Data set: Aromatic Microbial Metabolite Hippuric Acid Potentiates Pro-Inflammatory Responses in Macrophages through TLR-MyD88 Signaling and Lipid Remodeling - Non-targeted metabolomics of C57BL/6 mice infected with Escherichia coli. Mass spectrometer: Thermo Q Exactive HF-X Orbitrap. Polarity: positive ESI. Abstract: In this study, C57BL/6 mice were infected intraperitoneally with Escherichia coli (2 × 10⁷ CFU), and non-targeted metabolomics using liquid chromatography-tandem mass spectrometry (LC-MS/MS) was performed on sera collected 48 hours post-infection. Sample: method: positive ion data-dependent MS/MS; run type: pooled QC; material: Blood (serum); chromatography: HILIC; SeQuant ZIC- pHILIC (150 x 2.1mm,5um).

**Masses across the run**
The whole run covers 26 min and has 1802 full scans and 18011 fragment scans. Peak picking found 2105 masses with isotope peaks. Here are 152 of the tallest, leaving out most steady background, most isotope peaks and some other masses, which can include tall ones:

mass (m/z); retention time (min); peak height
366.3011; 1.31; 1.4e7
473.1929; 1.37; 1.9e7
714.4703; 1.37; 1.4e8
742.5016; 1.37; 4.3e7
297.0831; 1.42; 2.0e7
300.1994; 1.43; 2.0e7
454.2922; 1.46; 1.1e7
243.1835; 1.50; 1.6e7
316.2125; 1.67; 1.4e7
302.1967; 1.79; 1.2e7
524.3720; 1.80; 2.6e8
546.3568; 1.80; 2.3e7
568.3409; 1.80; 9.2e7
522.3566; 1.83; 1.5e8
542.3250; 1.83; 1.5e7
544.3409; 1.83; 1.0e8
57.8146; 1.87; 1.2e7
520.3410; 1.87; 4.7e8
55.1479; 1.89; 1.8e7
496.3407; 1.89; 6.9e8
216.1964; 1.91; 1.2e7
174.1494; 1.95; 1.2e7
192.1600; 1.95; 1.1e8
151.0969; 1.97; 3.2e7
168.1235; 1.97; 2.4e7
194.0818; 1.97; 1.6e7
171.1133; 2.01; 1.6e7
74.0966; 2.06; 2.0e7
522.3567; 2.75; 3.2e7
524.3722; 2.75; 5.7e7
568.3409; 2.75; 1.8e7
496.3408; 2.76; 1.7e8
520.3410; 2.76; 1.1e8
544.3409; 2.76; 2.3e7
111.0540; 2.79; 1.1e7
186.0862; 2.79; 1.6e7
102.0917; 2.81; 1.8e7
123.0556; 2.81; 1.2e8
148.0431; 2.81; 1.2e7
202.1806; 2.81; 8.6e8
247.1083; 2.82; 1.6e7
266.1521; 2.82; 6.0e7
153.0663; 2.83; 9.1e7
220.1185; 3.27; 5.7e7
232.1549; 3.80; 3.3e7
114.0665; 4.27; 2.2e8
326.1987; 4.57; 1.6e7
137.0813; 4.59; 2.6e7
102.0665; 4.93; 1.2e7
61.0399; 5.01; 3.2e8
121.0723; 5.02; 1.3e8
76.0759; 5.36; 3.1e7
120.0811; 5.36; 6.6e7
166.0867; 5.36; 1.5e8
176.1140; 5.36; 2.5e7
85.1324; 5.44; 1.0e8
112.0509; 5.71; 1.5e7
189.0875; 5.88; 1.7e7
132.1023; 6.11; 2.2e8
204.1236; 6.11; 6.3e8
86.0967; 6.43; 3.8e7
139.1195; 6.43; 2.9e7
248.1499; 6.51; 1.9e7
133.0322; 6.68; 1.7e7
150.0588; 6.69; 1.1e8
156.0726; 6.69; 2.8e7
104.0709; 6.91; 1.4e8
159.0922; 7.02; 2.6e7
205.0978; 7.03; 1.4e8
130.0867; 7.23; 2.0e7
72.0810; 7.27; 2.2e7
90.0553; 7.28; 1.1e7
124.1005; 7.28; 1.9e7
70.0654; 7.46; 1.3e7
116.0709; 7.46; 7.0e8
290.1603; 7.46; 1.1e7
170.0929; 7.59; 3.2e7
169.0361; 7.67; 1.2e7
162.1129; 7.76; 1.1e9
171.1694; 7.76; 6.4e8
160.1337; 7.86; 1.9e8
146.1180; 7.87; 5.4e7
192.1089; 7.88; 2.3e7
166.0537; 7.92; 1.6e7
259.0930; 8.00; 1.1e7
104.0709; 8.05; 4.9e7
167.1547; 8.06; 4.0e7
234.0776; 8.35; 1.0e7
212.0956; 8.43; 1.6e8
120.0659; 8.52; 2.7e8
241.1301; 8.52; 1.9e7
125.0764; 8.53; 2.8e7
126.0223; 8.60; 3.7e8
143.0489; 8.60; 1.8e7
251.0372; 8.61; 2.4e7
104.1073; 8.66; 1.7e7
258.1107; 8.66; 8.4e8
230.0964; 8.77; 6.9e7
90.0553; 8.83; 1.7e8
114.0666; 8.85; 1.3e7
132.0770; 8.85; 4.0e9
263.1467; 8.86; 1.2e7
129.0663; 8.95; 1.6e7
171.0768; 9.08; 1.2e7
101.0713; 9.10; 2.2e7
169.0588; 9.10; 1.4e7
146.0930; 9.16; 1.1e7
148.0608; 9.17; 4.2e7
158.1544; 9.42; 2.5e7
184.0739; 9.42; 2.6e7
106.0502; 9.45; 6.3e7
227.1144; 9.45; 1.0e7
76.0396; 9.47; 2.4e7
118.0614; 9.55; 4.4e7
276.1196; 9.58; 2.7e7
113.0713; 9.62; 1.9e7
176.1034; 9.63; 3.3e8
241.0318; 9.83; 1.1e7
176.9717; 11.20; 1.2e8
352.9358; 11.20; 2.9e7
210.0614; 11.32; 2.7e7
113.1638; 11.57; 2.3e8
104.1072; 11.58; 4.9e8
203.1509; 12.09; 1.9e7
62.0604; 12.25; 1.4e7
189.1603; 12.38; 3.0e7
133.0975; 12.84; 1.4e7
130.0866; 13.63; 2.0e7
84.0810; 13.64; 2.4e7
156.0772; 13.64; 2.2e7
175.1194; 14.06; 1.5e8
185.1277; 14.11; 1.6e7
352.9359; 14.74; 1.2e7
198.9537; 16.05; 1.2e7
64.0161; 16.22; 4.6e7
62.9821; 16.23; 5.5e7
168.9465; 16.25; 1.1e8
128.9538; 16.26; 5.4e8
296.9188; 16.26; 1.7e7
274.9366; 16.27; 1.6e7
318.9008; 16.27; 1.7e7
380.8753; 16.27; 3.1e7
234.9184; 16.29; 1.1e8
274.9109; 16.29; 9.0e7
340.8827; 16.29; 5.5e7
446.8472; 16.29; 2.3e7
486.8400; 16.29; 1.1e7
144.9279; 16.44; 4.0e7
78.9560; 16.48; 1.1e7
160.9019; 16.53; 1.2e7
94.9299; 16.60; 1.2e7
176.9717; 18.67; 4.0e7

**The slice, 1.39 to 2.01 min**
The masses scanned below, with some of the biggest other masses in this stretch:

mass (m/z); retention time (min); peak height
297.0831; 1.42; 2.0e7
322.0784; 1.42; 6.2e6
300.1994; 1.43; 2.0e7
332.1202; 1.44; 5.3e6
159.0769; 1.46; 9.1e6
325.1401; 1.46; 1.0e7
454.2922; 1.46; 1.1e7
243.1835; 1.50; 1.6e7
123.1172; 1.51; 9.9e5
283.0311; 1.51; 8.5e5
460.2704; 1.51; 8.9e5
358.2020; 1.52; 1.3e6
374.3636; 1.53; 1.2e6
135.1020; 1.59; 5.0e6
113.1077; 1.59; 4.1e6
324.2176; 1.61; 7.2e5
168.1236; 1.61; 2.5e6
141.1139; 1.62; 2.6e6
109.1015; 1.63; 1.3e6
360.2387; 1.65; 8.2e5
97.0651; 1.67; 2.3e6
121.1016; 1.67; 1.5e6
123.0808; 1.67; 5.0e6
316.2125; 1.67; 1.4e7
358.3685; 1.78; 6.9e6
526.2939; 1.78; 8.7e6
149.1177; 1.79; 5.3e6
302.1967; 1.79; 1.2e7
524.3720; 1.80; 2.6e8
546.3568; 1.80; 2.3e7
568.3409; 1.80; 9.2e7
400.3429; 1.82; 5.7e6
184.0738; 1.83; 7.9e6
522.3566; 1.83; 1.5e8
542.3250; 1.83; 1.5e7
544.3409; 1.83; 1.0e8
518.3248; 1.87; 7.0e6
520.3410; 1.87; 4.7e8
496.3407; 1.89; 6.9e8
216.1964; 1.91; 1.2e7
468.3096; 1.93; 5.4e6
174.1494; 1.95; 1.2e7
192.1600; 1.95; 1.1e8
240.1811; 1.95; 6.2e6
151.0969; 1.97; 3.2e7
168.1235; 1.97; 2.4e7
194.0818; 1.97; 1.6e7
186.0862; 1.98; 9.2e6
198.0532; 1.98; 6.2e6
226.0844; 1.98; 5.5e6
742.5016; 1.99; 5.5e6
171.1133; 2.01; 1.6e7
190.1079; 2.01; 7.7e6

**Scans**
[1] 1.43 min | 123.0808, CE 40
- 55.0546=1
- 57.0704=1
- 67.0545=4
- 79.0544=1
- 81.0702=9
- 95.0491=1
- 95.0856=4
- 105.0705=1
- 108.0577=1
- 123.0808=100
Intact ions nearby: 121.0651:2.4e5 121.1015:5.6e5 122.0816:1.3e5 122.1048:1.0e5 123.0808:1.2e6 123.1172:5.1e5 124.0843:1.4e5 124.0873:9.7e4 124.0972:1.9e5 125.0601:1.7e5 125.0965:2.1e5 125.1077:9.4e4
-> The ion is C8H11O+. Likely class: Phenols.
Assigned peaks:
m/z 55.0546 C4H7+ (loss of C4H4O)
m/z 57.0704 C4H9+ (loss of C4H2O)
m/z 67.0545 C5H7+ (loss of C3H4O)
m/z 79.0544 C6H7+ (loss of C2H4O)
m/z 81.0702 C6H9+ (loss of C2H2O)
m/z 95.0491 C6H7O+ (loss of C2H4)
m/z 95.0856 C7H11+ (loss of CO)
m/z 105.0705 C8H9+ (loss of H2O)
m/z 123.0808 C8H11O+ precursor

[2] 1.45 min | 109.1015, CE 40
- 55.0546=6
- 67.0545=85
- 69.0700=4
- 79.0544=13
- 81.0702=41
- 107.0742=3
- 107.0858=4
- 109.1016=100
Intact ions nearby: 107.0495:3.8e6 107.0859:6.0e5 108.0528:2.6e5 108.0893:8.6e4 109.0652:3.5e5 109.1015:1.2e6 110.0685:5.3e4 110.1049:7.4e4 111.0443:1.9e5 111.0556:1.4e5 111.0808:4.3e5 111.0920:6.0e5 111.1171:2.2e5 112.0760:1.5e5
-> The ion is C8H13+. May be an in-source fragment.
Assigned peaks:
m/z 55.0546 C4H7+ (loss of C4H6)
m/z 67.0545 C5H7+ (loss of C3H6)
m/z 69.0700 C5H9+ (loss of C3H4)
m/z 79.0544 C6H7+ (loss of C2H6)
m/z 81.0702 C6H9+ (loss of C2H4)
m/z 109.1016 C8H13+ precursor

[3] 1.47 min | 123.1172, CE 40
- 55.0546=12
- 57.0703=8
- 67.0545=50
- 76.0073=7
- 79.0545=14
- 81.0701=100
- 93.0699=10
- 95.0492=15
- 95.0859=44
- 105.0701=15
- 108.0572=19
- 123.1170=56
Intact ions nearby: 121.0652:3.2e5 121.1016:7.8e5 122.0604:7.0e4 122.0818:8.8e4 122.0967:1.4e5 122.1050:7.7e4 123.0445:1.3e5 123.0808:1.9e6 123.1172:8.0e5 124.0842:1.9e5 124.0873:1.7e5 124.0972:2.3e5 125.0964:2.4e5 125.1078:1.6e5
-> The ion is C9H15+. May be an in-source fragment.
Assigned peaks:
m/z 55.0546 C4H7+ (loss of C5H8)
m/z 57.0703 C4H9+ (loss of C5H6)
m/z 67.0545 C5H7+ (loss of C4H8)
m/z 79.0545 C6H7+ (loss of C3H8)
m/z 81.0701 C6H9+ (loss of C3H6)
m/z 93.0699 C7H9+ (loss of C2H6)
m/z 95.0859 C7H11+ (loss of C2H4)
m/z 123.1170 C9H15+ precursor

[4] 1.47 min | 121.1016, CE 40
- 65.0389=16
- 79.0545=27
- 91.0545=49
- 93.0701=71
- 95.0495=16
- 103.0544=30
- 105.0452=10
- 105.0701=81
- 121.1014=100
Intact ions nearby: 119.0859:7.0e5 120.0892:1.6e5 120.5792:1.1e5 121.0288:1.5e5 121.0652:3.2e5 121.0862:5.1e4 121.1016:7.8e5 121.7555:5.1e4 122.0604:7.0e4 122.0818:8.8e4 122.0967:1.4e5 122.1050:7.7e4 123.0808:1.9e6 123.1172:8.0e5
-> The ion is C9H13+. May be an in-source fragment.
Assigned peaks:
m/z 65.0389 C5H5+ (loss of C4H8)
m/z 79.0545 C6H7+ (loss of C3H6)
m/z 91.0545 C7H7+ (loss of C2H6)
m/z 93.0701 C7H9+ (loss of C2H4)
m/z 105.0701 C8H9+ (loss of CH4)
m/z 121.1014 C9H13+ precursor

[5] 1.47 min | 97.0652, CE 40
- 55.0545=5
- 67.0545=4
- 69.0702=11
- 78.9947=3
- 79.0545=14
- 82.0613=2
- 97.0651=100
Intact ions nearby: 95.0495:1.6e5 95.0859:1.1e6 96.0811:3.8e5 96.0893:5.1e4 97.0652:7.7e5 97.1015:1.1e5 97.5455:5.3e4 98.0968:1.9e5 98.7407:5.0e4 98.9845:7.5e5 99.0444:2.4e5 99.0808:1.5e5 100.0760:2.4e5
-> The ion is C6H9O+.
Assigned peaks:
m/z 55.0545 C4H7+ (loss of C2H2O)
m/z 67.0545 C5H7+ (loss of CH2O)
m/z 69.0702 C5H9+ (loss of CO)
m/z 79.0545 C6H7+ (loss of H2O)
m/z 97.0651 C6H9O+ precursor

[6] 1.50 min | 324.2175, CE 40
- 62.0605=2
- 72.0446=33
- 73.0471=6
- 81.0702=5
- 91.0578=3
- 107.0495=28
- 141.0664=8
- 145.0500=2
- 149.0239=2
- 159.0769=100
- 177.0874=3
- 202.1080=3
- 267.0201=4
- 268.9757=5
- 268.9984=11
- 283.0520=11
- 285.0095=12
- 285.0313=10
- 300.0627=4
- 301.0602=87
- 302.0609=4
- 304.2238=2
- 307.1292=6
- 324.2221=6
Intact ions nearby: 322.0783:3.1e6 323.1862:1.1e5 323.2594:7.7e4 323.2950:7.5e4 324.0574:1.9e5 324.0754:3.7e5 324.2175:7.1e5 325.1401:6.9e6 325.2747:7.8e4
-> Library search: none. No formula scored well. By mass alone: 107.0495 C7H7O+, 72.0446 C3H6NO+. The spectrum may be mixed.

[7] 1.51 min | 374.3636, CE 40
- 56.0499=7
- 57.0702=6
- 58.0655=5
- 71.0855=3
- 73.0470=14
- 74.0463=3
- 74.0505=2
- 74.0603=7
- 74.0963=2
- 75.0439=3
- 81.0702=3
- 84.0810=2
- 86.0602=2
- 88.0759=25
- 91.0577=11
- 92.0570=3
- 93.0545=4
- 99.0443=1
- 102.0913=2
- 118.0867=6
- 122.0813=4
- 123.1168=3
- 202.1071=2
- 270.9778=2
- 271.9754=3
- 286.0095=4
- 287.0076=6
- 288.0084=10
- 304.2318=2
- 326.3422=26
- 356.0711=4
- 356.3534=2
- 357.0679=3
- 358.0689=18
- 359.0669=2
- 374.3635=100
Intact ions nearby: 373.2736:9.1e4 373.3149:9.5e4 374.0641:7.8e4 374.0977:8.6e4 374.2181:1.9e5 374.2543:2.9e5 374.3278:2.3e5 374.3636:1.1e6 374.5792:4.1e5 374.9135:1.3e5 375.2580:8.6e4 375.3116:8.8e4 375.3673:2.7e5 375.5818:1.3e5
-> Ion C22H48NO3+, likely [M+H]+ of C22H47NO3; structure open. The spectrum may be mixed.
Assigned peaks:
m/z 56.0499 C3H6N+
m/z 57.0702 C4H9+
m/z 58.0655 C3H8N+
m/z 71.0855 C5H11+
m/z 74.0603 C3H8NO+
m/z 74.0963 C4H12N+
m/z 75.0439 C3H7O2+
m/z 81.0702 C6H9+
m/z 84.0810 C5H10N+
m/z 86.0602 C4H8NO+
m/z 88.0759 C4H10NO+
m/z 93.0545 C3H9O3+
m/z 99.0443 C5H7O2+
m/z 102.0913 C5H12NO+
m/z 118.0867 C5H12NO2+
m/z 122.0813 C4H12NO3+
m/z 123.1168 C9H15+
m/z 326.3422 C21H44NO+ (loss of CH4O2)
m/z 356.3534 C22H46NO2+ (loss of H2O)
m/z 374.3635 C22H48NO3+ precursor
Chance of each structure for C22H48NO3 [M]+:
hydroxy-bis(2-hydroxyethyl)-octadecylazanium, CCCCCCCCCCCCCCCCCC[N+](O)(CCO)CCO: 14%
something else: 86%

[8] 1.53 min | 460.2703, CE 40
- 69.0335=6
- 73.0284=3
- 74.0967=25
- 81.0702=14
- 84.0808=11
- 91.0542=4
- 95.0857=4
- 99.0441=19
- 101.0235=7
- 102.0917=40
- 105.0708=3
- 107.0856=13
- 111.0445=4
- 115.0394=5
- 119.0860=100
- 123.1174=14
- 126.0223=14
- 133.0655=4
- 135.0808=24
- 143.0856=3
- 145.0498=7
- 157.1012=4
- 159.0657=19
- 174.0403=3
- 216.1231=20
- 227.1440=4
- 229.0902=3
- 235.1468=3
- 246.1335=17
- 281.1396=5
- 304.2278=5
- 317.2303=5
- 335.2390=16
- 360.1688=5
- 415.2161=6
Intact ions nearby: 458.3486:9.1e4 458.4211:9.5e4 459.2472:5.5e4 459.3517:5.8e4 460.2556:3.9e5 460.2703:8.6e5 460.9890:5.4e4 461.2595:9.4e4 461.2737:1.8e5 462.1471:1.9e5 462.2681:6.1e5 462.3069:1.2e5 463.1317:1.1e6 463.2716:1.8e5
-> Tentative composition C26H38NO6+.
Assigned peaks:
m/z 69.0335 C4H5O+
m/z 74.0967 C4H12N+
m/z 81.0702 C6H9+
m/z 84.0808 C5H10N+
m/z 91.0542 C7H7+
m/z 95.0857 C7H11+
m/z 99.0441 C5H7O2+
m/z 101.0235 C4H5O3+
m/z 102.0917 C5H12NO+
m/z 107.0856 C8H11+
m/z 115.0394 C5H7O3+
m/z 119.0860 C9H11+
m/z 123.1174 C9H15+
m/z 135.0808 C9H11O+
m/z 145.0498 C6H9O4+
m/z 159.0657 C7H11O4+
m/z 216.1231 C10H18NO4+
m/z 227.1440 C16H19O+
m/z 246.1335 C11H20NO5+
m/z 281.1396 C15H21O5+ (loss of C11H17NO)
m/z 304.2278 C19H30NO2+ (loss of C7H8O4)
m/z 335.2390 C24H31O+ (loss of C2H7NO5)

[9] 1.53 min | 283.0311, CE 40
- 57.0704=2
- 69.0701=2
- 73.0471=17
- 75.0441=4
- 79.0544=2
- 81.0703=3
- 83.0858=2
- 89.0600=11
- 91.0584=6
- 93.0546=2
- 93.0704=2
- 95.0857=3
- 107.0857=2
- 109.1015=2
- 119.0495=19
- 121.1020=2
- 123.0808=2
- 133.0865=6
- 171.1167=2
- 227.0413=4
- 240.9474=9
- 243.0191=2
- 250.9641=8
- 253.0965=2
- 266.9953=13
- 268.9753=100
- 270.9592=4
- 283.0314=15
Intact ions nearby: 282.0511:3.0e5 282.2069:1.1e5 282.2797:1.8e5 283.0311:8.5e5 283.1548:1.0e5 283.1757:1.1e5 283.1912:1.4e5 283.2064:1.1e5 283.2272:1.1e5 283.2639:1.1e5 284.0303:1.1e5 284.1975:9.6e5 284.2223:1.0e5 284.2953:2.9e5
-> Reads as inorganic or metal-containing ion. The spectrum may be mixed.

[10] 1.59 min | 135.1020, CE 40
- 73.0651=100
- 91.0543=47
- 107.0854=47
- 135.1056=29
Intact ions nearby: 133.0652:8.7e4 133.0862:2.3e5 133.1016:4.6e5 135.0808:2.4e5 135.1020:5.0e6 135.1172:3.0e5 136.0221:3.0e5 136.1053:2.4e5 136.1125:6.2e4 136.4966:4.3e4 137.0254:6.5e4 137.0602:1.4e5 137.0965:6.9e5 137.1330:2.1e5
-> Ion C6H15O3+, likely [M+H]+ of C6H14O3; structure open.
Assigned peaks:
m/z 73.0651 C4H9O+ (loss of C2H6O2)
Chance of each structure for C6H14O3 [M+H]+:
2-(2-Ethoxyethoxy)ethanol, CCOCCOCCO: 34%
1-methoxy-2-(methoxymethoxy)propane, COCOC(C)COC: 4%
something else: 62%

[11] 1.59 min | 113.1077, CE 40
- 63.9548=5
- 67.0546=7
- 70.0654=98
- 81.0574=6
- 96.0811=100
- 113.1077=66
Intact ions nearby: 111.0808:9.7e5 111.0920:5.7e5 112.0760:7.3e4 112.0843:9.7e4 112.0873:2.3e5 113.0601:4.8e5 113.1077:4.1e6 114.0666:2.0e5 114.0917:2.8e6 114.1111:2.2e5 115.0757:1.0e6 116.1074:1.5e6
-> Ion C6H13N2+, likely [M+H]+ of C6H12N2; structure open.
Assigned peaks:
m/z 67.0546 C5H7+ (loss of CH6N2)
m/z 70.0654 C4H8N+ (loss of C2H5N)
m/z 96.0811 C6H10N+ (loss of NH3)
m/z 113.1077 C6H13N2+ precursor

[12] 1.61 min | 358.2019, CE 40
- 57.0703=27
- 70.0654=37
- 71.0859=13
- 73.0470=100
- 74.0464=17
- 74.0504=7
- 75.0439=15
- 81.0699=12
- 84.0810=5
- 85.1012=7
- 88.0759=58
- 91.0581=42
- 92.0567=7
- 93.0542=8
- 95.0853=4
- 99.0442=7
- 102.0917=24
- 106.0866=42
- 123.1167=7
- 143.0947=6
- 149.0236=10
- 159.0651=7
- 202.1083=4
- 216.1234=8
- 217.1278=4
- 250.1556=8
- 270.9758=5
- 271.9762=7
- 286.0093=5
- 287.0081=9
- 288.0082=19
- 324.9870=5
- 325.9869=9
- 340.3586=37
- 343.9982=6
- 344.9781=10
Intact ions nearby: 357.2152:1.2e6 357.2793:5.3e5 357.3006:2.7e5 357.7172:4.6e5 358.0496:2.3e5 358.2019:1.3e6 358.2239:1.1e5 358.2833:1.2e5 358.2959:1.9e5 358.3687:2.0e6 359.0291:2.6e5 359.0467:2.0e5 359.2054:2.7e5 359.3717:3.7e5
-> Tentative composition C21H28NO4+. The call may need more than this one scan. The spectrum may be mixed.
Assigned peaks:
m/z 57.0703 C4H9+
m/z 71.0859 C5H11+
m/z 75.0439 C3H7O2+
m/z 81.0699 C6H9+
m/z 85.1012 C6H13+
m/z 93.0542 C3H9O3+
m/z 95.0853 C7H11+
m/z 99.0442 C5H7O2+
m/z 123.1167 C9H15+
m/z 149.0236 C8H5O3+
m/z 159.0651 C7H11O4+ (loss of C14H17N)
m/z 216.1234 C10H18NO4+ (loss of C11H10)

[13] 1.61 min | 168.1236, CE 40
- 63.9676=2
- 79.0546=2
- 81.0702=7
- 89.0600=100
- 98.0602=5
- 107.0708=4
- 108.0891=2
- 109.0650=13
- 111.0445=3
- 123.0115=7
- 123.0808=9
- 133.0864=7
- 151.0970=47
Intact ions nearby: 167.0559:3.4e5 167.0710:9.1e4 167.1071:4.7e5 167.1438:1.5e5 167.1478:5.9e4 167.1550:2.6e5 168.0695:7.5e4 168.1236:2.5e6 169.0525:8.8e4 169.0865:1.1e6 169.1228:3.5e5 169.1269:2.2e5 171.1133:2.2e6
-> Likely Triethylene glycol, OCCOCCOCCO (C6H14O4, [M+NH4]+).
Assigned peaks:
m/z 89.0600 C4H9O2+
m/z 133.0864 C6H13O3+ (loss of H2O + NH3)
m/z 151.0970 C6H15O4+ (loss of NH3)
Chance of each structure for C6H14O4 [M+NH4]+:
Triethylene glycol, OCCOCCOCCO: 78%
something else: 22%

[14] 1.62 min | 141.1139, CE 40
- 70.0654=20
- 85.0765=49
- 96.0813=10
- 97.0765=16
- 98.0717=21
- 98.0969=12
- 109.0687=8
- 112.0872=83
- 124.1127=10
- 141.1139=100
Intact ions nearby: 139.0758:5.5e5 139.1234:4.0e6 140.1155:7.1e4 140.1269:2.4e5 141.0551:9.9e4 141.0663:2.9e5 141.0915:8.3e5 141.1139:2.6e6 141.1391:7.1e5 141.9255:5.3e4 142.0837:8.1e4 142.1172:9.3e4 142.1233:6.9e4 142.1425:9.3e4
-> Ion C6H13N4+, likely [M+H]+ of C6H12N4; structure open.
Assigned peaks:
m/z 70.0654 C4H8N+ (loss of C2H5N3)
m/z 85.0765 C4H9N2+ (loss of C2H4N2)
m/z 97.0765 C5H9N2+ (loss of CH4N2)
m/z 98.0717 C4H8N3+ (loss of C2H5N)
m/z 112.0872 C5H10N3+ (loss of CH3N)
m/z 141.1139 C6H13N4+ precursor

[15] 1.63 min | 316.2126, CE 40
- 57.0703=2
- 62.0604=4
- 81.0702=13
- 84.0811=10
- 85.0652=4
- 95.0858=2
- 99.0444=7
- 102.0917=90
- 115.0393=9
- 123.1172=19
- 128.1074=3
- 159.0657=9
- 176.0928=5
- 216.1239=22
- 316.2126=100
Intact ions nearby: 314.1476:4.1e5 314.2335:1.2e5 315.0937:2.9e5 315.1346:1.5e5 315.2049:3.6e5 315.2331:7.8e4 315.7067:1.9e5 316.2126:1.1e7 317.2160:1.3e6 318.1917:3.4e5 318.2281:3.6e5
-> [M+H]+ of C16H29NO5; a weak lead is COC(=O)CCC(=O)OCCN1C(C)(C)CC(O)CC1(C)C or something close to it.
Assigned peaks:
m/z 62.0604 C2H8NO+
m/z 81.0702 C6H9+
m/z 84.0811 C5H10N+
m/z 85.0652 C5H9O+
m/z 99.0444 C5H7O2+
m/z 102.0917 C5H12NO+
m/z 115.0393 C5H7O3+
m/z 123.1172 C9H15+ (loss of C7H15NO5)
m/z 159.0657 C7H11O4+ (loss of C9H19NO)
m/z 176.0928 C7H14NO4+ (loss of C9H16O)
m/z 216.1239 C10H18NO4+ (loss of C6H12O)
m/z 316.2126 C16H30NO5+ precursor
Chance of each structure for C16H29NO5 [M+H]+:
COC(=O)CCC(=O)OCCN1C(C)(C)CC(O)CC1(C)C: 32%
C=C(CC(=O)OC)OOCCN1C(C)(C)CC(O)CC1(C)C: 6%
COC(=O)CCC(=O)OCCN1C(C)(C)CCC(O)C1(C)C: 5%
COC(=O)CCC(=O)OC1CC(C)(C)N(CCO)C(C)(C)C1 (in silico): 3%
something else: 54%

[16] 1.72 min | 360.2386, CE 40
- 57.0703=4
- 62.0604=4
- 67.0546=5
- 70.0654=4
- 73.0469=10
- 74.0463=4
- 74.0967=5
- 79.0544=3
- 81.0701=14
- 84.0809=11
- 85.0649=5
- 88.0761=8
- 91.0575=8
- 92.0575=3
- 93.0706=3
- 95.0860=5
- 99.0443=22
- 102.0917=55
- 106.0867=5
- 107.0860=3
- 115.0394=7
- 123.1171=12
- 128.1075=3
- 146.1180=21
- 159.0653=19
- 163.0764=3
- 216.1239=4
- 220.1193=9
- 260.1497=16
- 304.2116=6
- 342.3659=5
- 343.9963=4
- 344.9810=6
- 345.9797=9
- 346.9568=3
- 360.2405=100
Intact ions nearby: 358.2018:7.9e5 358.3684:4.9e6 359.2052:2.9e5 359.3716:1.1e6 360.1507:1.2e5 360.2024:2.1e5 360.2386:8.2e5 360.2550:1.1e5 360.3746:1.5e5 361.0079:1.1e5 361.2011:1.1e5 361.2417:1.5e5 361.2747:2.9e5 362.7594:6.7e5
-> Tentative composition C18H34NO6+.
Assigned peaks:
m/z 57.0703 C4H9+
m/z 62.0604 C2H8NO+
m/z 67.0546 C5H7+
m/z 70.0654 C4H8N+
m/z 74.0967 C4H12N+
m/z 79.0544 C6H7+
m/z 81.0701 C6H9+
m/z 84.0809 C5H10N+
m/z 85.0649 C5H9O+
m/z 88.0761 C4H10NO+
m/z 93.0706 C7H9+
m/z 95.0860 C7H11+
m/z 99.0443 C5H7O2+
m/z 102.0917 C5H12NO+
m/z 106.0867 C4H12NO2+
m/z 107.0860 C8H11+
m/z 115.0394 C5H7O3+
m/z 123.1171 C9H15+
m/z 128.1075 C7H14NO+
m/z 146.1180 C7H16NO2+
m/z 159.0653 C7H11O4+
m/z 163.0764 C10H11O2+
m/z 216.1239 C10H18NO4+ (loss of C8H16O2)
m/z 220.1193 C9H18NO5+ (loss of C9H16O)
m/z 260.1497 C12H22NO5+ (loss of C6H12O)
m/z 360.2405 C18H34NO6+ precursor

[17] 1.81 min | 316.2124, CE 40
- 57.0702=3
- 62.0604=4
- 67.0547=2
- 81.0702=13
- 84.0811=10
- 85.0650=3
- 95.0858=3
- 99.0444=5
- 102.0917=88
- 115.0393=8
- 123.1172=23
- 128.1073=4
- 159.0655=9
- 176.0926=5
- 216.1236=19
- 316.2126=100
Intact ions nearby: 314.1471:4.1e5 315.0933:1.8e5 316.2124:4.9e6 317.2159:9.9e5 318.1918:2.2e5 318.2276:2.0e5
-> [M+H]+ of C16H29NO5; a weak lead is COC(=O)CCC(=O)OCCN1C(C)(C)CC(O)CC1(C)C or something close to it.
Assigned peaks:
m/z 62.0604 C2H8NO+
m/z 81.0702 C6H9+
m/z 84.0811 C5H10N+
m/z 99.0444 C5H7O2+
m/z 102.0917 C5H12NO+
m/z 115.0393 C5H7O3+
m/z 123.1172 C9H15+ (loss of C7H15NO5)
m/z 128.1073 C7H14NO+ (loss of C9H16O4)
m/z 159.0655 C7H11O4+ (loss of C9H19NO)
m/z 176.0926 C7H14NO4+ (loss of C9H16O)
m/z 216.1236 C10H18NO4+ (loss of C6H12O)
m/z 316.2126 C16H30NO5+ precursor
Chance of each structure for C16H29NO5 [M+H]+:
COC(=O)CCC(=O)OCCN1C(C)(C)CC(O)CC1(C)C: 32%
C=C(CC(=O)OC)OOCCN1C(C)(C)CC(O)CC1(C)C: 6%
COC(=O)CCC(=O)OCCN1C(C)(C)CCC(O)C1(C)C: 5%
COC(=O)CCC(=O)OC1CC(C)(C)N(CCO)C(C)(C)C1 (in silico): 3%
something else: 54%

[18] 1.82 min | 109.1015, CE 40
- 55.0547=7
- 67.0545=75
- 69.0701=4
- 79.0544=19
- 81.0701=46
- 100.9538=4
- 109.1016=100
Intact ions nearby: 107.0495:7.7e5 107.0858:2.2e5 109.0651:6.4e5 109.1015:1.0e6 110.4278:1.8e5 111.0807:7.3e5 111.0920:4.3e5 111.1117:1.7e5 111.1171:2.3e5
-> The ion is C8H13+. May be an in-source fragment.
Assigned peaks:
m/z 55.0547 C4H7+ (loss of C4H6)
m/z 67.0545 C5H7+ (loss of C3H6)
m/z 69.0701 C5H9+ (loss of C3H4)
m/z 79.0544 C6H7+ (loss of C2H6)
m/z 81.0701 C6H9+ (loss of C2H4)
m/z 109.1016 C8H13+ precursor

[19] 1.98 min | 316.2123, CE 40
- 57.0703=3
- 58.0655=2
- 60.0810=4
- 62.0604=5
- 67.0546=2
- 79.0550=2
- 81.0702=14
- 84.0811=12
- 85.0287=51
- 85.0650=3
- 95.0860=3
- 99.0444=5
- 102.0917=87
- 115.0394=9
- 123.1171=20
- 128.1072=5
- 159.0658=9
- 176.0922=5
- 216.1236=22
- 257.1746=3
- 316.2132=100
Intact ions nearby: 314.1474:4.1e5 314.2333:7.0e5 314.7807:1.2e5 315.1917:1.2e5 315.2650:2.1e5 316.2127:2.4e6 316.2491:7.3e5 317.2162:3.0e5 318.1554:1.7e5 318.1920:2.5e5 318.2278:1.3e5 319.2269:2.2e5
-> [M+H]+ of CAR 9:1;O, C16H29NO5 (rule-based lipid annotation). Only the carbons, unsaturation and extra oxygens of the chain are known.
Assigned peaks:
m/z 60.0810 C3H10N+
m/z 62.0604 C2H8NO+
m/z 81.0702 C6H9+
m/z 84.0811 C5H10N+
m/z 85.0287 C4H5O2+
m/z 99.0444 C5H7O2+
m/z 102.0917 C5H12NO+
m/z 115.0394 C5H7O3+
m/z 123.1171 C9H15+ (loss of C7H15NO5)
m/z 128.1072 C7H14NO+ (loss of C9H16O4)
m/z 159.0658 C7H11O4+ (loss of C9H19NO)
m/z 176.0922 C7H14NO4+ (loss of C9H16O)
m/z 216.1236 C10H18NO4+ (loss of C6H12O)
m/z 316.2132 C16H30NO5+ precursor

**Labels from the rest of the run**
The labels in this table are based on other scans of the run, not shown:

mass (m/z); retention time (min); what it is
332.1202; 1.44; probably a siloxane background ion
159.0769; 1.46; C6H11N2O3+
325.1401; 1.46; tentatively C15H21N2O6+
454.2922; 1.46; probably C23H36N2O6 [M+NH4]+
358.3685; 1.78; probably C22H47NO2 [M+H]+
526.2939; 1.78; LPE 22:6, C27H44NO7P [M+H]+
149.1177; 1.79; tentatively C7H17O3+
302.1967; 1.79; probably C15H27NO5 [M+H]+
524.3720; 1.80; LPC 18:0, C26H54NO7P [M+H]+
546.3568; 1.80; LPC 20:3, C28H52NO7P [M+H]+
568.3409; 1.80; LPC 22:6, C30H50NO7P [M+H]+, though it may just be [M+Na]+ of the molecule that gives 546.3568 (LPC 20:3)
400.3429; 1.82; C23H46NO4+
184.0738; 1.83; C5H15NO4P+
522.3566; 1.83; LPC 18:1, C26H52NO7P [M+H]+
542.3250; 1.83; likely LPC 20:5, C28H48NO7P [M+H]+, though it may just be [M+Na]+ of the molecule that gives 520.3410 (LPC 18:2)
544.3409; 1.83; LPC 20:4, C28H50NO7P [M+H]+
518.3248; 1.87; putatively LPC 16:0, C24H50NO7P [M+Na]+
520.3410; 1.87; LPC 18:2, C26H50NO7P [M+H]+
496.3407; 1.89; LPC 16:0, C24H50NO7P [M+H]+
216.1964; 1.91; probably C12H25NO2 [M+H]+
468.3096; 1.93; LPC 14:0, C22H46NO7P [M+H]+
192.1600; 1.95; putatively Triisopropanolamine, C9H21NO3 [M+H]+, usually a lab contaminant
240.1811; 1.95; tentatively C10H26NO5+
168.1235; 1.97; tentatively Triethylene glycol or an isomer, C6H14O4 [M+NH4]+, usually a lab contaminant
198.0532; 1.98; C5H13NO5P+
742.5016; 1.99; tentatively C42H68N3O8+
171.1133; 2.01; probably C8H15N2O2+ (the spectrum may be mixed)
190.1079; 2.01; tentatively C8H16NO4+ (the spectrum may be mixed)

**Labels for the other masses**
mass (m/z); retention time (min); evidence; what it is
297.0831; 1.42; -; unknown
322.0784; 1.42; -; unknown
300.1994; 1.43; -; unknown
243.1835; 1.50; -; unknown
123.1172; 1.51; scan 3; C9H15+
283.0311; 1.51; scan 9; probably an inorganic or metal-containing ion
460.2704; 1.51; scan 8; tentatively C26H38NO6+
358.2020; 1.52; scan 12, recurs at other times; tentatively C21H28NO4+ (the spectrum may be mixed) (perhaps background, or a peak's tail)
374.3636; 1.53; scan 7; probably C22H47NO3 [M+H]+ (the spectrum may be mixed)
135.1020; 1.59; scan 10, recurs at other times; probably C6H14O3 [M+H]+ (perhaps background, or a peak's tail)
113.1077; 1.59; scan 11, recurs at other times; probably C6H12N2 [M+H]+ (perhaps background, or a peak's tail)
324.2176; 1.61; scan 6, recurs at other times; unknown (perhaps background, or a peak's tail)
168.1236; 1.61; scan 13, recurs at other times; likely Triethylene glycol, C6H14O4 [M+NH4]+, usually a lab contaminant (perhaps background, or a peak's tail)
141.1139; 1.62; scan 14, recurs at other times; probably C6H12N4 [M+H]+ (perhaps background, or a peak's tail)
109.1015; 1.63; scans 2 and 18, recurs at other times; C8H13+ (perhaps background, or a peak's tail)
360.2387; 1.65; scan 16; tentatively C18H34NO6+
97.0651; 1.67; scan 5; C6H9O+
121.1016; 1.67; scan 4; C9H13+
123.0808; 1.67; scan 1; C8H11O+
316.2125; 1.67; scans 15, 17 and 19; CAR 9:1;O, C16H29NO5 [M+H]+
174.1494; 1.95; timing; probably [M+H-H2O]+ of the molecule that gives 192.1600 (putatively Triisopropanolamine), usually a lab contaminant
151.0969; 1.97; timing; probably [M+H]+ of the molecule that gives 168.1235 (tentatively Triethylene glycol or an isomer), usually a lab contaminant
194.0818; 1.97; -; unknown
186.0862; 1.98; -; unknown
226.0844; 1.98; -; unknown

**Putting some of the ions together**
- At 1.95 min, 2 masses probably come from one molecule, putatively Triisopropanolamine (C9H21NO3), usually a lab contaminant: 192.1600 [M+H]+ and 174.1494 [M+H-H2O]+.
- At 1.97 min, 2 masses probably come from one molecule, tentatively Triethylene glycol or an isomer (C6H14O4), usually a lab contaminant: 168.1235 [M+NH4]+ and 151.0969 [M+H]+.